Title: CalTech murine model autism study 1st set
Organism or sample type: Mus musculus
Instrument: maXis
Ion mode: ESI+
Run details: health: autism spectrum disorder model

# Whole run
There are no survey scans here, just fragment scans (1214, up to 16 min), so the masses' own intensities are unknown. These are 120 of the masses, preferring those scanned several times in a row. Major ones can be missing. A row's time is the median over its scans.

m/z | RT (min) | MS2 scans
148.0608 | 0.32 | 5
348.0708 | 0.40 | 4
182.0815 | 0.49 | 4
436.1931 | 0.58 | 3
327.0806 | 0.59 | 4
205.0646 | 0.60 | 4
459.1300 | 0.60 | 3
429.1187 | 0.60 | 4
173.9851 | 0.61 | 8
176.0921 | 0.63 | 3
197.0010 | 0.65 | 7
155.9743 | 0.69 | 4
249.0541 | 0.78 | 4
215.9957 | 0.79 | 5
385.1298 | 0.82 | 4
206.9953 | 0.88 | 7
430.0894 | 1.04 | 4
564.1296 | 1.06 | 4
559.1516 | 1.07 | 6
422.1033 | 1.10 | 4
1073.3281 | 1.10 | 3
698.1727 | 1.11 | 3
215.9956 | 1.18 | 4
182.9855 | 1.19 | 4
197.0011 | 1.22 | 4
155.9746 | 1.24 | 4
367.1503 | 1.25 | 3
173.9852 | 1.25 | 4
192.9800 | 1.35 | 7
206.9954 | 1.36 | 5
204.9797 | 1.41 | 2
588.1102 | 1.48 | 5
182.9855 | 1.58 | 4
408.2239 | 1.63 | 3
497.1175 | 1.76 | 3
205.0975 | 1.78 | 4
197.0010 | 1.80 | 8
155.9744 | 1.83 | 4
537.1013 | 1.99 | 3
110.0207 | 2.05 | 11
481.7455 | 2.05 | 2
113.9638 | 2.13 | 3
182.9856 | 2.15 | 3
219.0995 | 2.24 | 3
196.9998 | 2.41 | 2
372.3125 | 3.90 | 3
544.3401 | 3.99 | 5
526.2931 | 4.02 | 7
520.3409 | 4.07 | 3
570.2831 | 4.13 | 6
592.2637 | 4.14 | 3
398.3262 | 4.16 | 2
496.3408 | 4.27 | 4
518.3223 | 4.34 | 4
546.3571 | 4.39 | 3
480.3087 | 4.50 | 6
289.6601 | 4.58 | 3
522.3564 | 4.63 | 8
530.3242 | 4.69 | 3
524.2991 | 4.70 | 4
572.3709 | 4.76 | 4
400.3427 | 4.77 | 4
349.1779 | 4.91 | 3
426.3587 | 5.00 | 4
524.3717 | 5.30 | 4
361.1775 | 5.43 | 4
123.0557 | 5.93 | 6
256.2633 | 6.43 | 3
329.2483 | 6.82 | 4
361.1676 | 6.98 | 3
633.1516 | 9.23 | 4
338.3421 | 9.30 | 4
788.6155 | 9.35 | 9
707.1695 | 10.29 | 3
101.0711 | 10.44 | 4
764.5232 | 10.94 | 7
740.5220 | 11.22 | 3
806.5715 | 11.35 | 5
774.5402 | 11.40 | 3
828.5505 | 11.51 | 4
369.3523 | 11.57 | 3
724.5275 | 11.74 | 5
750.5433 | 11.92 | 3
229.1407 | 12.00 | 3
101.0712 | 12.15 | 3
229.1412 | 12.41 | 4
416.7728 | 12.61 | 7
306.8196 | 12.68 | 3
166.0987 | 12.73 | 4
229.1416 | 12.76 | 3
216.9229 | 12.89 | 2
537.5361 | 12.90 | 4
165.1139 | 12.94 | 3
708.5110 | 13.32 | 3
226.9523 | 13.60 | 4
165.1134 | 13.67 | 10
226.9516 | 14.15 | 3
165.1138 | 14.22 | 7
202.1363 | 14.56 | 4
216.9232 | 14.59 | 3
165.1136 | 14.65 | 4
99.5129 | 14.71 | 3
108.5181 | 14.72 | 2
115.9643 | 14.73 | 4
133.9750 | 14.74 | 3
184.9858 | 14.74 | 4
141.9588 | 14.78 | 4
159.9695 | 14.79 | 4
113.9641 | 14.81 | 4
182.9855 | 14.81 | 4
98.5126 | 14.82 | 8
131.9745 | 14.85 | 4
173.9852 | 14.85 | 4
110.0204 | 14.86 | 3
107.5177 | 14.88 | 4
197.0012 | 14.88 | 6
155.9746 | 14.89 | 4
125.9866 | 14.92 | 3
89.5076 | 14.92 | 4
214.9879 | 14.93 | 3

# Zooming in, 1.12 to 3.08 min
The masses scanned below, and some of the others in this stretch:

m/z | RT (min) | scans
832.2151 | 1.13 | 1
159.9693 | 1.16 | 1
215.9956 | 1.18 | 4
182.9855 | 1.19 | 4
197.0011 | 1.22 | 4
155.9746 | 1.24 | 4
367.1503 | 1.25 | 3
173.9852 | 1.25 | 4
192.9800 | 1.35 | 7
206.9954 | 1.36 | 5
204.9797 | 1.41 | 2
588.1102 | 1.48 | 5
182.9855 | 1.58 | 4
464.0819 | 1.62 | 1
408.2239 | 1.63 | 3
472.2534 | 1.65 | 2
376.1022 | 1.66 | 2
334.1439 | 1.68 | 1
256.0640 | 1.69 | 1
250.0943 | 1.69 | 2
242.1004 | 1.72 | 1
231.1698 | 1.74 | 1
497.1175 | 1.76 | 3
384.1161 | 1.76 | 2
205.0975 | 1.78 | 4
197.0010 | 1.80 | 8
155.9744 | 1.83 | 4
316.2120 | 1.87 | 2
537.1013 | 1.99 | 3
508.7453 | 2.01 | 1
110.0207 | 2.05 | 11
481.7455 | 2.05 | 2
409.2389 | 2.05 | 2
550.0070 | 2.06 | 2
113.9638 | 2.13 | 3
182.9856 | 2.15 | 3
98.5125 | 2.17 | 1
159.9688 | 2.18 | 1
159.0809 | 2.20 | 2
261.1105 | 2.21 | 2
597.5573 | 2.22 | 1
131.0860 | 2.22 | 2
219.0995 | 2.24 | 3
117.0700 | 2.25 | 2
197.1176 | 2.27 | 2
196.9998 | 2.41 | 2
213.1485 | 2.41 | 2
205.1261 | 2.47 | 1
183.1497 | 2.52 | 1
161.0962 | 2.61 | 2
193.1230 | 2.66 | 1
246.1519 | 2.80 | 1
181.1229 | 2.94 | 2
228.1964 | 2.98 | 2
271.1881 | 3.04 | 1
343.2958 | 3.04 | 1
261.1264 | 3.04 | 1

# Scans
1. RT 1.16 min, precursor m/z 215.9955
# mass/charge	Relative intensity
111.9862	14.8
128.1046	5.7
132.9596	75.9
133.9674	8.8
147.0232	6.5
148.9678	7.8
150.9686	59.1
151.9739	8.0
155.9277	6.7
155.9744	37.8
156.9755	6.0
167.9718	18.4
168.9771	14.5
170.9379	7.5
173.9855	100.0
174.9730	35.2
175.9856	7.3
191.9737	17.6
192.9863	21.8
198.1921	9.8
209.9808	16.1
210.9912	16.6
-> Reads as inorganic or metal-containing ion. (p = 0.80)

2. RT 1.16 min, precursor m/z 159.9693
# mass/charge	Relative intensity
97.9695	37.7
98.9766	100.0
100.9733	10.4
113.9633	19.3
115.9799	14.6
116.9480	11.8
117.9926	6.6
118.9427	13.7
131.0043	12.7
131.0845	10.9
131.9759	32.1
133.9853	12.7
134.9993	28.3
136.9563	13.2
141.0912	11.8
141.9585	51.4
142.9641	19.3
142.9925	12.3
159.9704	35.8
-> Best ion formula, uncertain: C4H2NO4S+. (p = 0.60).
Assigned peaks: 97.9695 C3NOS+ (CH2O3 lost); 98.9766 C3HNOS+•; 113.9633 C3NO2S+ (CH2O2 lost); 115.9799 C3H2NO2S+ (CO2 lost); 141.9585 C4NO3S+ (H2O lost); 159.9704 C4H2NO4S+ precursor

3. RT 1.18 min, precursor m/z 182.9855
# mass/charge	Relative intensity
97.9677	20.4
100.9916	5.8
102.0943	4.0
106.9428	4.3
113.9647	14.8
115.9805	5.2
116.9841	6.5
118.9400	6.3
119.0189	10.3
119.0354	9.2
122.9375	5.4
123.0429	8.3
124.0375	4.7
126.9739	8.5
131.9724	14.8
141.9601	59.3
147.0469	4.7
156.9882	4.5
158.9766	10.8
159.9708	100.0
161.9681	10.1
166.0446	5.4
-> Reads as inorganic or metal-containing ion. (p = 0.80)

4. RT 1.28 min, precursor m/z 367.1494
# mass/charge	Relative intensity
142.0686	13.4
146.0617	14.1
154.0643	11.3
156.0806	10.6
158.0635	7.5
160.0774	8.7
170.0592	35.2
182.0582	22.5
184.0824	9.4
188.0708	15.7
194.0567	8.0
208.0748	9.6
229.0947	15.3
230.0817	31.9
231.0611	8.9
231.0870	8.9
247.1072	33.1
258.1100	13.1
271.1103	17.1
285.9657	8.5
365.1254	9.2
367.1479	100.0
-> C17H23N2O7+; most likely C17H22N2O7 as [M+H]+. No structure assigned. This scan alone may not settle the call. (p = 0.91).
Ranked candidates for C17H22N2O7 [M+H]+: O=C(O)C1Cc2c([nH]c3ccccc23)C(C(O)C(O)C(O)C(O)CO)N1 (0.25); Tryptophan 2-C-mannoside, NC(Cc1c(C2OC(CO)C(O)C(O)C2O)[nH]c2ccccc12)C(=O)O (0.18); 1-beta-D-Glucopyranosyl-L-tryptophan, NC(Cc1cn(C2OC(CO)C(O)C(O)C2O)c2ccccc12)C(=O)O (0.09); something else (0.48)
Assigned peaks: 154.0643 C11H8N+; 156.0806 C11H10N+; 170.0592 C11H8NO+; 182.0582 C12H8NO+; 184.0824 C8H12N2O3+•; 188.0708 C11H10NO2+; 194.0567 C10H10O4+•; 208.0748 C14H10NO+; 229.0947 C13H13N2O2+; 230.0817 C13H12NO3+; 231.0611 C8H11N2O6+; 247.1072 C13H15N2O3+; 258.1100 C15H16NO3+; 367.1479 C17H23N2O7+ precursor

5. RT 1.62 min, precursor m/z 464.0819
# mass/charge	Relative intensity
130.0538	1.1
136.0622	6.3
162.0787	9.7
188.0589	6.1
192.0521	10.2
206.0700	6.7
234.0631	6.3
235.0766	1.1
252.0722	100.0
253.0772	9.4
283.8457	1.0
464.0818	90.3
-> Putatively 2-[[9-[(2S,3S,4R,5R)-3,4-dihydroxy-5-(phosphonooxymethyl)oxolan-2-yl]purin-6-yl]amino]butanedioic acid (C14H18N5O11P, [M+H]+): OC(=O)CC(Nc1ncnc2c1ncn2C1OC(COP(=O)(O)O)C(O)C1O)C(=O)O.
Assigned peaks: 206.0700 C13H8N3+; 234.0631 C7H13N3O4P+; 464.0818 C14H19N5O11P+ precursor

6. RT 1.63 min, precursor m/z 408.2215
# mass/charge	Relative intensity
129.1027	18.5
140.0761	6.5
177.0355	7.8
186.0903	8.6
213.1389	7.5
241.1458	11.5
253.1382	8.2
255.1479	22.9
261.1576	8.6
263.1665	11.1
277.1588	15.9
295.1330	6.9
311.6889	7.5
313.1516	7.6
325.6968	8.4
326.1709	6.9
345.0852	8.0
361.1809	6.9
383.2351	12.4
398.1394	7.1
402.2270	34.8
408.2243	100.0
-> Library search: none. No confident formula. Fragments with one fitting formula: 129.1027 C6H13N2O+.

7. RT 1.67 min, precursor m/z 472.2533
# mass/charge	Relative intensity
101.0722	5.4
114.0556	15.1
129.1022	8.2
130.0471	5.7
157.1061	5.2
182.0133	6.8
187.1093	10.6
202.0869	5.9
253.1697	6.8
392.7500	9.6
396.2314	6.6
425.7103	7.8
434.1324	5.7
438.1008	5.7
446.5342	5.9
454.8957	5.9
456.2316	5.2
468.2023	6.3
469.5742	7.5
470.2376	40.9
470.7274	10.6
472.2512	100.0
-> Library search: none. No confident formula. Fragments with one fitting formula: 114.0556 C5H8NO2+.

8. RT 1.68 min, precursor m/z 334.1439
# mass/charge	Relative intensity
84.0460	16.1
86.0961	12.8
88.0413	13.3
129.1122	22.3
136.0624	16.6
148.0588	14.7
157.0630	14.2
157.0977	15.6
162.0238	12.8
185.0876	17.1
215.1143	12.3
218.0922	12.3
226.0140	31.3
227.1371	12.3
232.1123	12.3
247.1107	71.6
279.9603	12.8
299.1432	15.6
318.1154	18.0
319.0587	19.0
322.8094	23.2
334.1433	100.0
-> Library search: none. No confident formula. Fragments with one fitting formula: 129.1122 C5H13N4+, 86.0961 C5H12N+. Possible markers: 86.0961 (leucine or isoleucine immonium).

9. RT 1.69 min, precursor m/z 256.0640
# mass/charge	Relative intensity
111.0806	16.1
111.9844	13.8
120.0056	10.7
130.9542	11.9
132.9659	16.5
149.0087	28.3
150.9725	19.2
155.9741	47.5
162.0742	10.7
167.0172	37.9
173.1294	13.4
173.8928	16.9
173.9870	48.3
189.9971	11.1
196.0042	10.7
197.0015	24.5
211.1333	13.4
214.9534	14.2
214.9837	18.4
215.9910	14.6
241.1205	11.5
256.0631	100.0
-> Best ion formula, uncertain: C11H14NO4S+. This scan alone may not settle the call.

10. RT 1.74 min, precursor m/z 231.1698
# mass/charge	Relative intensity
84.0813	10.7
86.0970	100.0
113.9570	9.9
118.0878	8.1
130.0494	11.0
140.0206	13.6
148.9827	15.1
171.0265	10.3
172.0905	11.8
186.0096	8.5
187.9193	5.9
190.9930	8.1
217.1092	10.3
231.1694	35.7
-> C11H23N2O3+; most likely C11H22N2O3 as [M+H]+. No structure assigned. (p = 0.79). Class: Carboxylic acids and derivatives.
Assigned peaks: 84.0813 C5H10N+; 86.0970 C5H12N+; 130.0494 C5H8NO3+; 231.1694 C11H23N2O3+ precursor

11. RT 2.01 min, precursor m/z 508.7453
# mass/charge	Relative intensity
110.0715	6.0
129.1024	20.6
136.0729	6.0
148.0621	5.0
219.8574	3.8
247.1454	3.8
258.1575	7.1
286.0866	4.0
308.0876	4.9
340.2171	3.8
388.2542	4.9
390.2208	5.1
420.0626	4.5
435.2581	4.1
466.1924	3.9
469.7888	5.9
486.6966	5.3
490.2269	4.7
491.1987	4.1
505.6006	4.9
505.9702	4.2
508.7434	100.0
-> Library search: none. No confident formula. Fragments with one fitting formula: 129.1024 C6H13N2O+.

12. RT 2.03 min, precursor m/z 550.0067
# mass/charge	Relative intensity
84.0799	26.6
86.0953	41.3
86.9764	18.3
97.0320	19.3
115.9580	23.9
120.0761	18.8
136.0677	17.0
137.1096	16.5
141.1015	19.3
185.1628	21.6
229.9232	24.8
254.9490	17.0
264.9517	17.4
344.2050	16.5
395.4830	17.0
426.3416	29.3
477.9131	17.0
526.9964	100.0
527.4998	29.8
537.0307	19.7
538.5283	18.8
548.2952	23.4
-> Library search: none. No confident formula. Fragments with one fitting formula: 86.0953 C5H12N+, 84.0799 C5H10N+. Possible markers: 86.0953 (leucine or isoleucine immonium), 84.0799 (lysine or pipecolate immonium).

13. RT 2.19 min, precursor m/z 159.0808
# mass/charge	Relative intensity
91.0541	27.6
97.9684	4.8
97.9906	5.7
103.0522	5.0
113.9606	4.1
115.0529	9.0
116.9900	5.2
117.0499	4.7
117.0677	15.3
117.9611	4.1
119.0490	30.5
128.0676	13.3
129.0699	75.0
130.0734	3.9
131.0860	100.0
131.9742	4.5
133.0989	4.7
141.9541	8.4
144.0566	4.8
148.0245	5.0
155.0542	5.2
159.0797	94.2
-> The ion is C11H11O+. (p = 1.00).
Assigned peaks: 91.0541 C7H7+ (C4H4O lost); 115.0529 C9H7+ (C2H4O lost); 119.0490 C8H7O+ (C3H4 lost); 129.0699 C10H9+ (CH2O lost); 131.0860 C10H11+ (CO lost); 159.0797 C11H11O+ precursor

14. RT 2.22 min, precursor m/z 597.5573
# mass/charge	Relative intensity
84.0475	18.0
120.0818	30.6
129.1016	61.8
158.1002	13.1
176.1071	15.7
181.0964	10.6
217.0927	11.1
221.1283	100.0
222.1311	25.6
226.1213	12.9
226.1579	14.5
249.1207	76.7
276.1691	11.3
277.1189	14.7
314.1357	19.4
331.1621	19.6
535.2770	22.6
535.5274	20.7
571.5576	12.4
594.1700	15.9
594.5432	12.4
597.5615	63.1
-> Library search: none. Formula candidates: C36H73N2O4+, score 0.21.

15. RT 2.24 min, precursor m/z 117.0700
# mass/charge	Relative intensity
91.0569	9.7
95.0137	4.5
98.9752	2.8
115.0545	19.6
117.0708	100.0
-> The ion is C9H9+.

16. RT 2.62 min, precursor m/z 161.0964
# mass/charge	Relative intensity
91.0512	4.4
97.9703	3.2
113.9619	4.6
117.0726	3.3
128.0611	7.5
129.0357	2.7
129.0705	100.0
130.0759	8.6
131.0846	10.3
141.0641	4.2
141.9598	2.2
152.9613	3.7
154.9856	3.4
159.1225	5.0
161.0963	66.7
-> C11H13O+; most likely C11H12O as [M+H]+. No structure assigned. This scan alone may not settle the call. (p = 0.84).
Ranked candidates for C11H12O [M+H]+: 1-methoxy-6-methyl-1H-indene, COC1C=Cc2ccc(C)cc21 (0.14); 2-(2,3-dihydro-1H-inden-4-yl)oxirane, c1cc2c(c(C3CO3)c1)CCC2 (0.03); something else (0.83)
Assigned peaks: 129.0705 C10H9+ (CH4O lost); 131.0846 C10H11+ (CH2O lost); 161.0963 C11H13O+ precursor

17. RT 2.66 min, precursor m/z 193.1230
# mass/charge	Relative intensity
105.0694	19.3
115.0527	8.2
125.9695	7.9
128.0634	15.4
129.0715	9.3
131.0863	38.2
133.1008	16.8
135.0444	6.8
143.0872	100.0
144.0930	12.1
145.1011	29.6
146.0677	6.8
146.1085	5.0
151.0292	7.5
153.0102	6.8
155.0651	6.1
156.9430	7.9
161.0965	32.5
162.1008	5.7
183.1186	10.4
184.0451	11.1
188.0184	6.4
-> The ion is C12H17O2+. This scan alone may not settle the call.

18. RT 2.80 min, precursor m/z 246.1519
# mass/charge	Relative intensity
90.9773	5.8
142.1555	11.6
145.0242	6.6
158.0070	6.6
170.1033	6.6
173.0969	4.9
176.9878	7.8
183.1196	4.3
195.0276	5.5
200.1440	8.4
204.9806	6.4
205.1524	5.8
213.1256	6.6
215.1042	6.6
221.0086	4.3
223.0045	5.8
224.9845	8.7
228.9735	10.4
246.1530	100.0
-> The ion is C12H24NO2S+. This scan alone may not settle the call.

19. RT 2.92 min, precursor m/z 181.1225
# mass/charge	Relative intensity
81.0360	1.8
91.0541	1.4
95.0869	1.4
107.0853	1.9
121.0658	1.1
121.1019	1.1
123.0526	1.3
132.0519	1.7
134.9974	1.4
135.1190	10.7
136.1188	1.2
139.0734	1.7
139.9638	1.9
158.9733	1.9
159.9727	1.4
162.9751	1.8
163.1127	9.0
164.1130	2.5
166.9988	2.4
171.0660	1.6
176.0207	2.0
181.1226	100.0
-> C11H17O2+; most likely C11H16O2 as [M+H]+. No structure assigned.

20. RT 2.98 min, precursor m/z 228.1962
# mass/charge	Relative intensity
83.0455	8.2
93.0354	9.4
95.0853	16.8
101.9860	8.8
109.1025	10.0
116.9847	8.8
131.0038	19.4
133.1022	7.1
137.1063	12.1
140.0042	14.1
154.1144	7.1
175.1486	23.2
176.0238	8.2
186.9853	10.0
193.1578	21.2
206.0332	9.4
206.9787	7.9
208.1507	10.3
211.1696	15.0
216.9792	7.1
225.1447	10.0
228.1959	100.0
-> Best ion formula, uncertain: C13H26NO2+.

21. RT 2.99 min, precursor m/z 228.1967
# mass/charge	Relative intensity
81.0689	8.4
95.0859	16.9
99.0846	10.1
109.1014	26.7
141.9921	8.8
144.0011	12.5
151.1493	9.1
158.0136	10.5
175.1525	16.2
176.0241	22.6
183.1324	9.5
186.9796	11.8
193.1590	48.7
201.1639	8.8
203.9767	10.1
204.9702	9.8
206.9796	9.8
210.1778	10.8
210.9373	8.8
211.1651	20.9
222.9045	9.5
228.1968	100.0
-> Best ion formula, uncertain: C13H26NO2+.

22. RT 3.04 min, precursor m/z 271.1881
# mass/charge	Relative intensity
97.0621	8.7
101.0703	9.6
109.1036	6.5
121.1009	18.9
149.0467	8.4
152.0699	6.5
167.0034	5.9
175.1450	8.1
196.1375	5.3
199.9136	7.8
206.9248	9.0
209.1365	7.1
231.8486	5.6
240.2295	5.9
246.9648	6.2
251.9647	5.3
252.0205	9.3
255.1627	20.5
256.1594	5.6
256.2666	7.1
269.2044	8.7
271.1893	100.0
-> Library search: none. No confident formula. Fragments with one fitting formula: 121.1009 C9H13+.

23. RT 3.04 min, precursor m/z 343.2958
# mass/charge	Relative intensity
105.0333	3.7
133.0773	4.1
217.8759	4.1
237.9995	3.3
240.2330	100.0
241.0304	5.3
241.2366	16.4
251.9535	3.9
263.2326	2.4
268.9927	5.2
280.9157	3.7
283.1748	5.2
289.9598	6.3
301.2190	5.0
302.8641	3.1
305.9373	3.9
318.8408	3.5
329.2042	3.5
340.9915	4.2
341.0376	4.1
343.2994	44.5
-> The ion is C19H39N2O3+. (p = 0.94). Class: Carboxylic acids and derivatives.
Assigned peaks: 240.2330 C15H30NO+

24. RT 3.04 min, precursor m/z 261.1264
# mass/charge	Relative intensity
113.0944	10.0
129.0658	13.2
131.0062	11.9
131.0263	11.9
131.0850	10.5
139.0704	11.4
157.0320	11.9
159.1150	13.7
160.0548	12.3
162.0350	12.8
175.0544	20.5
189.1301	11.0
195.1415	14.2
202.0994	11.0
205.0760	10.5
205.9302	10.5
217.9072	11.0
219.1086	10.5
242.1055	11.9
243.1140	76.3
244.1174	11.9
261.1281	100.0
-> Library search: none. Formula candidates: C11H21N2O3S+, score 0.54. Top candidate: [M+H]+ of C11H20N2O3S. Under C11H21N2O3S+: peaks explained: 243.1140 C11H19N2O2S+, 189.1301 C10H21OS+, 157.0320 C7H9O2S+, 131.0850 C10H11+, 131.0263 C4H7N2OS+, 129.0658 C5H9N2O2+. Neutral losses: H2O to 243.1140.

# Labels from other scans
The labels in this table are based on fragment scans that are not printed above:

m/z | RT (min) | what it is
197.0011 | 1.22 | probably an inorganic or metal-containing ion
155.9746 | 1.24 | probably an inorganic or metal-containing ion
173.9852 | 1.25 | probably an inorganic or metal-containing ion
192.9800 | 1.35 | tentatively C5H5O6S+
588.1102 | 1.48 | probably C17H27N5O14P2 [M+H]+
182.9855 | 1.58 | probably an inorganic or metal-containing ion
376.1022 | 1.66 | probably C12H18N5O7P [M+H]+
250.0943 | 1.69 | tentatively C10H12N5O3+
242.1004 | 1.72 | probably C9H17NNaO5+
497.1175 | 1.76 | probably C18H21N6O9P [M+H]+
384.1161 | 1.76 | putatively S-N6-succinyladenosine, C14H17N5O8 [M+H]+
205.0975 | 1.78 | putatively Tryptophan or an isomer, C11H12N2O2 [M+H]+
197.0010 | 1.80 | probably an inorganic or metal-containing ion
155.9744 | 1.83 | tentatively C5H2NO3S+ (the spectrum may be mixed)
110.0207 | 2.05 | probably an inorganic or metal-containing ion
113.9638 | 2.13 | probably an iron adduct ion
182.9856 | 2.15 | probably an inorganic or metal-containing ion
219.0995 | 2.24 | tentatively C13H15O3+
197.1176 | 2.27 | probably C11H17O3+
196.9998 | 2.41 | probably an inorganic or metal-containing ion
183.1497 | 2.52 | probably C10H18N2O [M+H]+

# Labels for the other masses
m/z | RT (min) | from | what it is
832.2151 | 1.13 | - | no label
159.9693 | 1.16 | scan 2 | tentatively C4H2NO4S+
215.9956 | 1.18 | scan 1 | probably an inorganic or metal-containing ion
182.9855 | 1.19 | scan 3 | probably an inorganic or metal-containing ion
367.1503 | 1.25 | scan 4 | probably C17H22N2O7 [M+H]+
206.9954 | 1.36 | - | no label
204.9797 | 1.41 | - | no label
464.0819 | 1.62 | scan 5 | putatively 2-[[9-[(2S,3S,4R,5R)-3,4-dihydroxy-5-(phosphonooxymethyl)oxolan-2-yl]purin-6-yl]amino]butanedioic acid, C14H18N5O11P [M+H]+
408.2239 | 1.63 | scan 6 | no label
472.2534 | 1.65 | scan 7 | no label
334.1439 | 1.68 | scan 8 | no label
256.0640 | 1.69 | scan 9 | tentatively C11H14NO4S+
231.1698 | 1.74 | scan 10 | probably C11H22N2O3 [M+H]+
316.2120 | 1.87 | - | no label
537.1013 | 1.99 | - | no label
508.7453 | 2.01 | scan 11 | no label
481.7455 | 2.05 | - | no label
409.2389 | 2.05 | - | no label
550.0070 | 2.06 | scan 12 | no label
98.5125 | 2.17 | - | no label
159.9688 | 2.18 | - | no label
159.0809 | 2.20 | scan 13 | C11H11O+
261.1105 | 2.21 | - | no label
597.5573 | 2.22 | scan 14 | no label
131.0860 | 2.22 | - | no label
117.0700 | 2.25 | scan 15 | probably C9H9+
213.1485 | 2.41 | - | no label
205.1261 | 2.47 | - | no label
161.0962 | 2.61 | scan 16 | probably C11H12O [M+H]+
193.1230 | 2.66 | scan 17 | probably C12H17O2+
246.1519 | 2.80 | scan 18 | probably C12H24NO2S+
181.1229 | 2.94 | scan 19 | probably C11H16O2 [M+H]+
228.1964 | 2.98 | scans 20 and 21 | tentatively C13H26NO2+
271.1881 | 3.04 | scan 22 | no label
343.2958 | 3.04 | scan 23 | C19H39N2O3+
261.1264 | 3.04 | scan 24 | no label